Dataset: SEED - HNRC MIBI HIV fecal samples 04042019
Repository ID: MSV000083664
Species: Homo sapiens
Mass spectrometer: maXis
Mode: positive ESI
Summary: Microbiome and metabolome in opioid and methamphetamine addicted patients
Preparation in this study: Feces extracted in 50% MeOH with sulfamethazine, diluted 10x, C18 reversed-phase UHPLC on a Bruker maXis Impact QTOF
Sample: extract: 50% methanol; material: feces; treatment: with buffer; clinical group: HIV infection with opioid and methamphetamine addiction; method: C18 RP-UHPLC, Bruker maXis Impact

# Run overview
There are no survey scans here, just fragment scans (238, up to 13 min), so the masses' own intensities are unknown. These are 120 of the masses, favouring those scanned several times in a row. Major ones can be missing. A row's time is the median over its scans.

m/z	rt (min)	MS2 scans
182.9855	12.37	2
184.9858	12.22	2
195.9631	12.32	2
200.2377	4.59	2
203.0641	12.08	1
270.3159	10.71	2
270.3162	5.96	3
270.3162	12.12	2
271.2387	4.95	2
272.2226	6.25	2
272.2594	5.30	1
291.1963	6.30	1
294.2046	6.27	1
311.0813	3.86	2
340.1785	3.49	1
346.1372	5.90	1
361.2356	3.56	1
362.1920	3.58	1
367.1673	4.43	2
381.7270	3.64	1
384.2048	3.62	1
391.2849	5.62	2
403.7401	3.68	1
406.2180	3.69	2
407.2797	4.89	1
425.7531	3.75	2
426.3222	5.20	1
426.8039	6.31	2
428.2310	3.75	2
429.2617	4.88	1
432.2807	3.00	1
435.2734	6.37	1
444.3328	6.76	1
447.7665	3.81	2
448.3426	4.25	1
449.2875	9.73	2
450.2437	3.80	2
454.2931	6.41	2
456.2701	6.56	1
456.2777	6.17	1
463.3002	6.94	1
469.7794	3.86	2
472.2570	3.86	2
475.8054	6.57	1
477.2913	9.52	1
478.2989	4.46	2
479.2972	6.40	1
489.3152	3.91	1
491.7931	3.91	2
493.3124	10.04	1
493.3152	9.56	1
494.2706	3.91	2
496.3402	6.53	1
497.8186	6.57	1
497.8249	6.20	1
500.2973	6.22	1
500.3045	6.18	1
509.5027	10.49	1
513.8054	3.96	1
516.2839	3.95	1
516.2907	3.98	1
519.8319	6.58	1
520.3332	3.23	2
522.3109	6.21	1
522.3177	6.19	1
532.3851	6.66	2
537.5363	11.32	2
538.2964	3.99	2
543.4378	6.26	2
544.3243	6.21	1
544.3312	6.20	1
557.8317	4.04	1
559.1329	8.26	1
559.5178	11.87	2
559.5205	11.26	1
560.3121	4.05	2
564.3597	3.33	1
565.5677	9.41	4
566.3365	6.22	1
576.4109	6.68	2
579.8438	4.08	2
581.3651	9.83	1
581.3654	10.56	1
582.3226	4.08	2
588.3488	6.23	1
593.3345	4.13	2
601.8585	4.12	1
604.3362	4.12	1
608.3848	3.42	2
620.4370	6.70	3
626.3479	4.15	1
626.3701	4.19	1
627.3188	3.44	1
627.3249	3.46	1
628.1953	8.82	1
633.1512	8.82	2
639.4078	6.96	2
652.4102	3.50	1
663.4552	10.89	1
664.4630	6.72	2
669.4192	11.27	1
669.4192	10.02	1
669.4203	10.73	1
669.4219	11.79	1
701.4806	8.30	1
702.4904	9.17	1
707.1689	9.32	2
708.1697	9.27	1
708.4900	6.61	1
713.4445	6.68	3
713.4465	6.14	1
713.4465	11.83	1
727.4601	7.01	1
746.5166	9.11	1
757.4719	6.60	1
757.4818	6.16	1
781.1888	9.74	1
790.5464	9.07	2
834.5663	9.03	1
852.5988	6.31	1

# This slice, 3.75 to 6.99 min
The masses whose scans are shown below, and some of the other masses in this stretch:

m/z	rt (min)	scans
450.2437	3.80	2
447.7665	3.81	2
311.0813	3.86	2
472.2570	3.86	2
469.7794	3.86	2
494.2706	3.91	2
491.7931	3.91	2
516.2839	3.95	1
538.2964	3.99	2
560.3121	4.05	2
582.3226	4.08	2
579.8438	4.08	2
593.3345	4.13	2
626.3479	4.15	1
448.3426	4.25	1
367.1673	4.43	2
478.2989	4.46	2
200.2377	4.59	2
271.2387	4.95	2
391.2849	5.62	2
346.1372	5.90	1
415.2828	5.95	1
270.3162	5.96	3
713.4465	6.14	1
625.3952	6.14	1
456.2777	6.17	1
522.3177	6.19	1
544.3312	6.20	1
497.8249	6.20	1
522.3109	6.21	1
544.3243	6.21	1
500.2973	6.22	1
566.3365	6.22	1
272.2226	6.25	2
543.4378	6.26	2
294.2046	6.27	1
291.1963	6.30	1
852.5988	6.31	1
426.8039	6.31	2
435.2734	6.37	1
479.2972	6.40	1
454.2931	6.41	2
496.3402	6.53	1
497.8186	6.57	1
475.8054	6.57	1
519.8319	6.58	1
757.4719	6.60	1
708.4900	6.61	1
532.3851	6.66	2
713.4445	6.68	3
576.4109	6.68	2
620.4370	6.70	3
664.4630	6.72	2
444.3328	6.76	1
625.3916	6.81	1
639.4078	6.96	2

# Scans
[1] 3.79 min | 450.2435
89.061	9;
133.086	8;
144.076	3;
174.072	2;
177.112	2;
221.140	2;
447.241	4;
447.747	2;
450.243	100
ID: Low-mass fragments fit 144.076 C5H10N3O2+, 89.061 C4H9O2+. Commonly read as 89.061 (polyethylene glycol unit), though other structures fit.

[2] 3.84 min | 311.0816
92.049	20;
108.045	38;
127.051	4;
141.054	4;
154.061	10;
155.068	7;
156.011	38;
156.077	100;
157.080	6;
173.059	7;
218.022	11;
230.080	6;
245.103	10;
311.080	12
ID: [M+H]+ of C12H14N4O4S, probably Sulfadimethoxine, COc1cc(NS(=O)(=O)c2ccc(N)cc2)nc(OC)n1. Confidence 0.79. Class: Benzene and substituted derivatives.
Ranked candidates for C12H14N4O4S [M+H]+:
  Sulfadimethoxine, COc1cc(NS(=O)(=O)c2ccc(N)cc2)nc(OC)n1 79%
  sulphamoprine, COc1cc(OC)nc(NS(=O)(=O)c2ccc(N)cc2)n1 9%
  Sulfadoxine, COc1ncnc(NS(=O)(=O)c2ccc(N)cc2)c1OC 5%
  other 7%
Fragment ions:
  92.049 C6H6N+ (*c1ccc(N)cc1)
  108.045 C6H6NO+
  154.061 C6H8N3O2+ (*Nc1cc(OC)nc(OC)n1)
  156.011 C6H6NO2S+ (*S(=O)(=O)c1ccc(N)cc1)
  156.077 C6H10N3O2+ (*Nc1cc(OC)nc(OC)n1)
  218.022 C6H8N3O4S+ (*S(=O)(=O)Nc1cc(OC)nc(OC)n1)
  245.103 C12H13N4O2+ (H2O2S lost)
  311.080 C12H15N4O4S+ precursor

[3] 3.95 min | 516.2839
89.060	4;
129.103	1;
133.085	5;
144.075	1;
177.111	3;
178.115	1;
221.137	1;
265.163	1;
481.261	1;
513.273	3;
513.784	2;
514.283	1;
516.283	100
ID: Low-mass fragments fit 129.103 C6H13N2O+, 89.060 C4H9O2+. Commonly read as 89.060 (polyethylene glycol unit), though other structures fit.

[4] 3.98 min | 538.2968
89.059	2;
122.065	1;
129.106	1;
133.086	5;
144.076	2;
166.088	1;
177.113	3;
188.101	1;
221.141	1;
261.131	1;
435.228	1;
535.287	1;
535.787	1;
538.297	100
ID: Low-mass fragments fit 144.076 C5H10N3O2+, 89.059 C4H9O2+. Commonly read as 89.059 (polyethylene glycol unit), though other structures fit.

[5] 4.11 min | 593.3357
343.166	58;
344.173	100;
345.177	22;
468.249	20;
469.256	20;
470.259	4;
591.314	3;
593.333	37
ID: Likely formula C33H44N4O6 ([M+H]+, ion C33H45N4O6+). Confidence 0.74. Class: Tetrapyrroles and derivatives.
Ranked candidates for C33H44N4O6 [M+H]+:
  CCC1=C(C)C(Cc2[nH]c(C=C3N=C(CC4NC(=O)C(C)C4CC)C(C)=C3CCC(=O)O)c(CCC(=O)O)c2C)NC1=O (in silico) 16%
  other 84%
Fragment ions:
  343.166 C19H23N2O4+
  468.249 C26H34N3O5+ (C7H11NO lost)
  469.256 C28H37O6+ (C5H8N4 lost)
  593.333 C33H45N4O6+ precursor

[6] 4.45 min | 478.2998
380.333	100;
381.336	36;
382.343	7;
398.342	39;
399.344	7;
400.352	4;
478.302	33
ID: Ion formula probably C27H44NO4S+. Confidence 0.63. Class: Steroids and steroid derivatives.
Fragment ions:
  380.333 C27H42N+ (H2O4S lost)
  398.342 C27H44NO+ (SO3 lost)
  478.302 C27H44NO4S+ precursor

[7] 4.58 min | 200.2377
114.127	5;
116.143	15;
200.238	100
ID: Ion formula C13H30N+; adduct and structure open. Confidence 1.00. Class: Organonitrogen compounds.
Fragment ions:
  114.127 C7H16N+ (C6H14 lost)
  116.143 C7H18N+ (C6H12 lost)
  200.238 C13H30N+ precursor

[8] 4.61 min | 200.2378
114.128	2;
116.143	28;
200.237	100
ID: Ion formula C13H30N+; adduct and structure open. Confidence 1.00. Class: Organonitrogen compounds.
Fragment ions:
  114.128 C7H16N+ (C6H14 lost)
  116.143 C7H18N+ (C6H12 lost)
  200.237 C13H30N+ precursor

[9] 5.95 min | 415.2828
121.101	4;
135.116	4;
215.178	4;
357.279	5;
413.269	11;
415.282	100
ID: Ion formula probably C24H40NaO4+. Confidence 0.54. Class: Steroids and steroid derivatives.
Ranked candidates for C24H40O4 [M+Na]+:
  Deoxycholic acid, CC(CCC(=O)O)C1CCC2C3CCC4CC(O)CCC4(C)C3CC(O)C12C 32%
  other 68%
Fragment ions:
  121.101 C9H13+
  415.282 C24H40NaO4+ precursor

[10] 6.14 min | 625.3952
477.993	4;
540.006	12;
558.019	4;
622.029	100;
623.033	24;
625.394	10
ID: Ion formula probably C34H57O10+. This spectrum alone may not be enough to confirm it. Some main peaks are unassigned, so the spectrum may be mixed.

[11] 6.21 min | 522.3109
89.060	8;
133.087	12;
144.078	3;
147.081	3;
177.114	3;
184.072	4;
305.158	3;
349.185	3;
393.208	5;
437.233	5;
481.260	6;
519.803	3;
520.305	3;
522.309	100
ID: Low-mass fragments fit 89.060 C4H9O2+. Commonly read as 89.060 (polyethylene glycol unit), though other structures fit.

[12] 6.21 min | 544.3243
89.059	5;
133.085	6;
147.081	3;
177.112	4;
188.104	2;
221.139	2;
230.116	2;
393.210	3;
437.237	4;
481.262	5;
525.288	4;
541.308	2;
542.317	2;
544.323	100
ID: Low-mass fragments fit 89.059 C4H9O2+. Commonly read as 89.059 (polyethylene glycol unit), though other structures fit. Candidate ion formulas, none certain: C31H46NO7+ 0.09.

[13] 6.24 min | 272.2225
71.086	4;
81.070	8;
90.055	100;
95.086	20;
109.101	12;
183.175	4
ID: [M+H]+ of C15H29NO3; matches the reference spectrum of CCCCCCCCCCCC(=O)NC(C)C(=O)O. Ambiguous: N-Dodecanoyl-N-methylglycine fits too.
Fragment ions:
  81.070 C6H9+ (C9H21NO3 lost)
  90.055 C3H8NO2+ (C12H22O lost)
  95.086 C7H11+ (C8H19NO3 lost)
  109.101 C8H13+ (C7H17NO3 lost)
  183.175 C12H23O+ (C3H7NO2 lost)

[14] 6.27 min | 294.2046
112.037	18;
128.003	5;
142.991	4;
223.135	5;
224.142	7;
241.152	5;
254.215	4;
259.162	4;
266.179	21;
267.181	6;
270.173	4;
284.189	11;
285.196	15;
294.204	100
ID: Comes out with scan 13, and together they fit one molecule, C15H29NO3, as [M+H]+ there and [M+Na]+ here. That would make the ion C15H29NNaO3+.

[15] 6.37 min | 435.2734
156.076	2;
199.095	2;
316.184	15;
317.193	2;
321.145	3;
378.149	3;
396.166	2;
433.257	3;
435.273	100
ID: Likely formula C23H40O6 ([M+Na]+, ion C23H40NaO6+). Another ion of the same compound would help confirm this. Confidence 0.89.
Fragment ions:
  317.193 C14H30NaO6+ (C9H10 lost)
  435.273 C23H40NaO6+ precursor

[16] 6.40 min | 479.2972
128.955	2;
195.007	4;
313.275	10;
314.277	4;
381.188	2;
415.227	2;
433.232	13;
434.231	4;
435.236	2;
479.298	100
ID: Ion formula C25H44NaO7+; adduct and structure open. Another ion of the same compound would help confirm this.

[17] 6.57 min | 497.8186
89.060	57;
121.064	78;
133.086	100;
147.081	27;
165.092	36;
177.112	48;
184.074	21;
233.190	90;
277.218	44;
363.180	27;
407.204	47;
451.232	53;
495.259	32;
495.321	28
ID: Low-mass fragments fit 89.060 C4H9O2+. Commonly read as 89.060 (polyethylene glycol unit), though other structures fit.

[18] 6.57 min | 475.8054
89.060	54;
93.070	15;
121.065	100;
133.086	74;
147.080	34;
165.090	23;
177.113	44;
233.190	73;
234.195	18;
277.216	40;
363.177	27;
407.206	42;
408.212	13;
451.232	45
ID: Low-mass fragments fit 93.070 C7H9+, 89.060 C4H9O2+. Commonly read as 89.060 (polyethylene glycol unit), though other structures fit.

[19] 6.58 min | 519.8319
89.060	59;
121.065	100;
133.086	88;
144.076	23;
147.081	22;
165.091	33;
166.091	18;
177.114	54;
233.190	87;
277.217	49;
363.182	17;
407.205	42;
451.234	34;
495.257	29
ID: Low-mass fragments fit 89.060 C4H9O2+. Commonly read as 89.060 (polyethylene glycol unit), though other structures fit.

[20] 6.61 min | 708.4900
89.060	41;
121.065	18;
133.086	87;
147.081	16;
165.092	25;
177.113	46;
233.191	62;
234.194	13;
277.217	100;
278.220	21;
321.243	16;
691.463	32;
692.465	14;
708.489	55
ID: Likely formula C36H66O12 ([M+NH4]+, ion C36H70NO12+). Confidence 0.87.
Ranked candidates for C36H66O12 [M+NH4]+:
  Octoxynol-11, CC(C)(C)CC(C)(C)c1ccc(OCCOCCOCCOCCOCCOCCOCCOCCOCCOCCOCCO)cc1 44%
  CCCCCCCCc1ccc(OCCOCCOCCOCCOCCOCCOCCOCCOCCOCCOCCO)cc1 20%
  other 36%
Fragment ions:
  89.060 C4H9O2+
  121.065 C8H9O+
  133.086 C6H13O3+
  147.081 C10H11O+
  165.092 C10H13O2+
  177.113 C8H17O4+
  233.191 C16H25O+
  277.217 C18H29O2+
  321.243 C20H33O3+
  691.463 C36H67O12+ (NH3 lost)
  708.489 C36H70NO12+ precursor

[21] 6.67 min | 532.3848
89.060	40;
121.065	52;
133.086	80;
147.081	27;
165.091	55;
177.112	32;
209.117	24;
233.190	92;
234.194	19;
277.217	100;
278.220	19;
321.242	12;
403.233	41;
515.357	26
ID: [M+NH4]+ of C28H50O8, probably CC(C)(C)CC(C)(C)c1ccc(OCCOCCOCCOCCOCCOCCOCCO)cc1. Confidence 0.76. Class: Benzene and substituted derivatives.
Ranked candidates for C28H50O8 [M+NH4]+:
  CC(C)(C)CC(C)(C)c1ccc(OCCOCCOCCOCCOCCOCCOCCO)cc1 76%
  other 24%
Fragment ions:
  121.065 C8H9O+
  147.081 C10H11O+
  165.091 C10H13O2+
  209.117 C12H17O3+
  233.190 C16H25O+ (*CCOc1ccc(C(C)(C)CC(C)(C)C)cc1)
  277.217 C18H29O2+ (*CCOCCOc1ccc(C(C)(C)CC(C)(C)C)cc1)
  403.233 C20H35O8+ (*c1ccc(OCCOCCOCCOCCOCCOCCOCCO)cc1)
  515.357 C28H51O8+ (NH3 lost)

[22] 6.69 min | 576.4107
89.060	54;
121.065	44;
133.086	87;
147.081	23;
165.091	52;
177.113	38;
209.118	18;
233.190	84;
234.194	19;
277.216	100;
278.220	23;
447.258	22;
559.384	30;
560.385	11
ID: [M+NH4]+ of C30H54O9; best candidate, uncertain: Anapoe-X-114, CC(C)(C)CC(C)(C)c1ccc(OCCOCCOCCOCCOCCOCCOCCOCCO)cc1. Confidence 0.51.
Ranked candidates for C30H54O9 [M+NH4]+:
  Anapoe-X-114, CC(C)(C)CC(C)(C)c1ccc(OCCOCCOCCOCCOCCOCCOCCOCCO)cc1 51%
  CCCCCCCCc1ccc(OCCOCCOCCOCCOCCOCCOCCOCCO)cc1 11%
  other 38%
Fragment ions:
  89.060 C4H9O2+
  121.065 C8H9O+
  133.086 C6H13O3+
  147.081 C10H11O+
  165.091 C10H13O2+
  177.113 C8H17O4+
  209.118 C12H17O3+
  233.190 C16H25O+
  277.216 C18H29O2+
  447.258 C22H39O9+ (C8H19N lost)
  559.384 C30H55O9+ (NH3 lost)

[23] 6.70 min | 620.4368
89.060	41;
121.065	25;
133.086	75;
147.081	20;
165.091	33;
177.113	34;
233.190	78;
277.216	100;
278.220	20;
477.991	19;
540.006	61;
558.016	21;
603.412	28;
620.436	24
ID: [M+NH4]+ of C32H58O10; best candidate, uncertain: Igepal CA, CC(C)(C)CC(C)(C)c1ccc(OCCOCCOCCOCCOCCOCCOCCOCCOCCO)cc1. Confidence 0.51.
Ranked candidates for C32H58O10 [M+NH4]+:
  Igepal CA, CC(C)(C)CC(C)(C)c1ccc(OCCOCCOCCOCCOCCOCCOCCOCCOCCO)cc1 51%
  CCCCCCCCc1ccc(OCCOCCOCCOCCOCCOCCOCCOCCOCCO)cc1 13%
  CC(C)CCCCCc1ccc(OCCOCCOCCOCCOCCOCCOCCOCCOCCO)cc1 4%
  other 32%
Fragment ions:
  89.060 C4H9O2+
  121.065 C8H9O+
  133.086 C6H13O3+
  147.081 C10H11O+
  165.091 C10H13O2+
  177.113 C8H17O4+
  233.190 C16H25O+
  277.216 C18H29O2+
  603.412 C32H59O10+ (NH3 lost)
  620.436 C32H62NO10+ precursor

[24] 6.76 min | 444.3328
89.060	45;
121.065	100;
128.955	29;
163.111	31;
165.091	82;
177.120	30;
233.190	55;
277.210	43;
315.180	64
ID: [M+NH4]+ of C24H42O6; best candidate, uncertain: CC(C)(C)CC(C)(C)c1ccc(OCCOCCOCCOCCOCCO)cc1. Confidence 0.60.
Ranked candidates for C24H42O6 [M+NH4]+:
  CC(C)(C)CC(C)(C)c1ccc(OCCOCCOCCOCCOCCO)cc1 60%
  other 40%
Fragment ions:
  121.065 C8H9O+
  163.111 C11H15O+
  165.091 C10H13O2+
  233.190 C16H25O+
  315.180 C16H27O6+ (C8H19N lost)

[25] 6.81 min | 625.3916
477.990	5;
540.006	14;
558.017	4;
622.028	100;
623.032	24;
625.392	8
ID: Ion formula C32H58NaO10+; adduct and structure open. Another ion of the same compound would help confirm this. Some main peaks are unassigned, so the spectrum may be mixed.

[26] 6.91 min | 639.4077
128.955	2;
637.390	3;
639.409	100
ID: Ion formula C33H60NaO10+; adduct and structure open. Another ion of the same compound would help confirm this.

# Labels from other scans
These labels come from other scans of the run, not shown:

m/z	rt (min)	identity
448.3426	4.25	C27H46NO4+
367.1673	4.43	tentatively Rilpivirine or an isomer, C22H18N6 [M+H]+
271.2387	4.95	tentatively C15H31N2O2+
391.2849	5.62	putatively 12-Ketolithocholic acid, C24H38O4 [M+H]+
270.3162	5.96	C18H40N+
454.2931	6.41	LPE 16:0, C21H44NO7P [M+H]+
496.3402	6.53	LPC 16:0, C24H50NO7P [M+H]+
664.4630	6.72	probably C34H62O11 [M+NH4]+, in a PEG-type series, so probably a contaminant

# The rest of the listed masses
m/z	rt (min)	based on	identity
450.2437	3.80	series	likely an ethoxylated polymer, one of a series with steps of C2H4O
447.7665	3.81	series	likely an ethoxylated polymer, one of a series with steps of C2H4O
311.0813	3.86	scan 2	likely Sulfadimethoxine, C12H14N4O4S [M+H]+, often an added standard
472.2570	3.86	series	likely an ethoxylated polymer, one of a series with steps of C2H4O
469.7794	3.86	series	likely an ethoxylated polymer, one of a series with steps of C2H4O
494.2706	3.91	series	likely an ethoxylated polymer, one of a series with steps of C2H4O
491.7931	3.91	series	likely an ethoxylated polymer, one of a series with steps of C2H4O
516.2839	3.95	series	likely an ethoxylated polymer, one of a series with steps of C2H4O
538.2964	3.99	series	likely an ethoxylated polymer, one of a series with steps of C2H4O
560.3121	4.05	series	likely an ethoxylated polymer, one of a series with steps of C2H4O
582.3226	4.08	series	likely an ethoxylated polymer, one of a series with steps of C2H4O
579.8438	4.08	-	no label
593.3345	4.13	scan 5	probably C33H44N4O6 [M+H]+
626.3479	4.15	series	likely an ethoxylated polymer, one of a series with steps of C2H4O
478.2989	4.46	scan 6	tentatively C27H44NO4S+
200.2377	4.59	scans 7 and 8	C13H30N+
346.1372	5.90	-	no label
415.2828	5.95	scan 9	tentatively C24H40NaO4+
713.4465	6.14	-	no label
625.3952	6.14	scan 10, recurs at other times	tentatively C34H57O10+ (the spectrum may be mixed) (perhaps background, or a peak's tail)
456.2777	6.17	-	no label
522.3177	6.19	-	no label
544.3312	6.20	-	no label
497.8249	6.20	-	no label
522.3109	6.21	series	likely an ethoxylated polymer, one of a series with steps of C2H4O
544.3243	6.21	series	likely an ethoxylated polymer, one of a series with steps of C2H4O
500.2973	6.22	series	likely an ethoxylated polymer, one of a series with steps of C2H4O
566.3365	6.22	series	likely an ethoxylated polymer, one of a series with steps of C2H4O
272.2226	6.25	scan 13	putatively CCCCCCCCCCCC(=O)NC(C)C(=O)O or an isomer, C15H29NO3 [M+H]+
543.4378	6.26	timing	probably [2M+H]+ of the molecule that gives 272.2226 (putatively CCCCCCCCCCCC(=O)NC(C)C(=O)O or an isomer)
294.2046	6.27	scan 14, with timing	probably [M+Na]+ of the molecule that gives 272.2226 (putatively CCCCCCCCCCCC(=O)NC(C)C(=O)O or an isomer)
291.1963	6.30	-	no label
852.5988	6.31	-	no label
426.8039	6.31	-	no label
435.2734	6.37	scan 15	probably C23H40O6 [M+Na]+
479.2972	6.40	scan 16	probably C25H44NaO7+
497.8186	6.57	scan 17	no label
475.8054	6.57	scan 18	no label
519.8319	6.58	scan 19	no label
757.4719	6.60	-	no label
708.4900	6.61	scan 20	probably C36H66O12 [M+NH4]+, in a PEG-type series, so probably a contaminant
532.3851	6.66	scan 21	likely CC(C)(C)CC(C)(C)c1ccc(OCCOCCOCCOCCOCCOCCOCCO)cc1, C28H50O8 [M+NH4]+, usually a lab contaminant
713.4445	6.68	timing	probably [M+Na]+ of the molecule that gives 708.4900 (C36H66O12), in a PEG-type series, so probably a contaminant
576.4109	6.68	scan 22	tentatively Anapoe-X-114, C30H54O9 [M+NH4]+, usually a lab contaminant
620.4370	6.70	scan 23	tentatively Igepal CA, C32H58O10 [M+NH4]+, usually a lab contaminant
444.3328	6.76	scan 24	tentatively CC(C)(C)CC(C)(C)c1ccc(OCCOCCOCCOCCOCCO)cc1, C24H42O6 [M+NH4]+, usually a lab contaminant
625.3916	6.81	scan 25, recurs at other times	probably C32H58NaO10+ (the spectrum may be mixed) (perhaps background, or a peak's tail)
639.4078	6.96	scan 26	probably C33H60NaO10+

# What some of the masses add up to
- At 6.25 min, 3 masses probably come from one molecule, putatively CCCCCCCCCCCC(=O)NC(C)C(=O)O or an isomer (C15H29NO3): 272.2226 [M+H]+, 294.2046 [M+Na]+ and 543.4378 [2M+H]+.
- At 6.61 min, 2 masses probably come from one molecule, C36H66O12, in a PEG-type series, so probably a contaminant: 708.4900 [M+NH4]+ and 713.4445 [M+Na]+.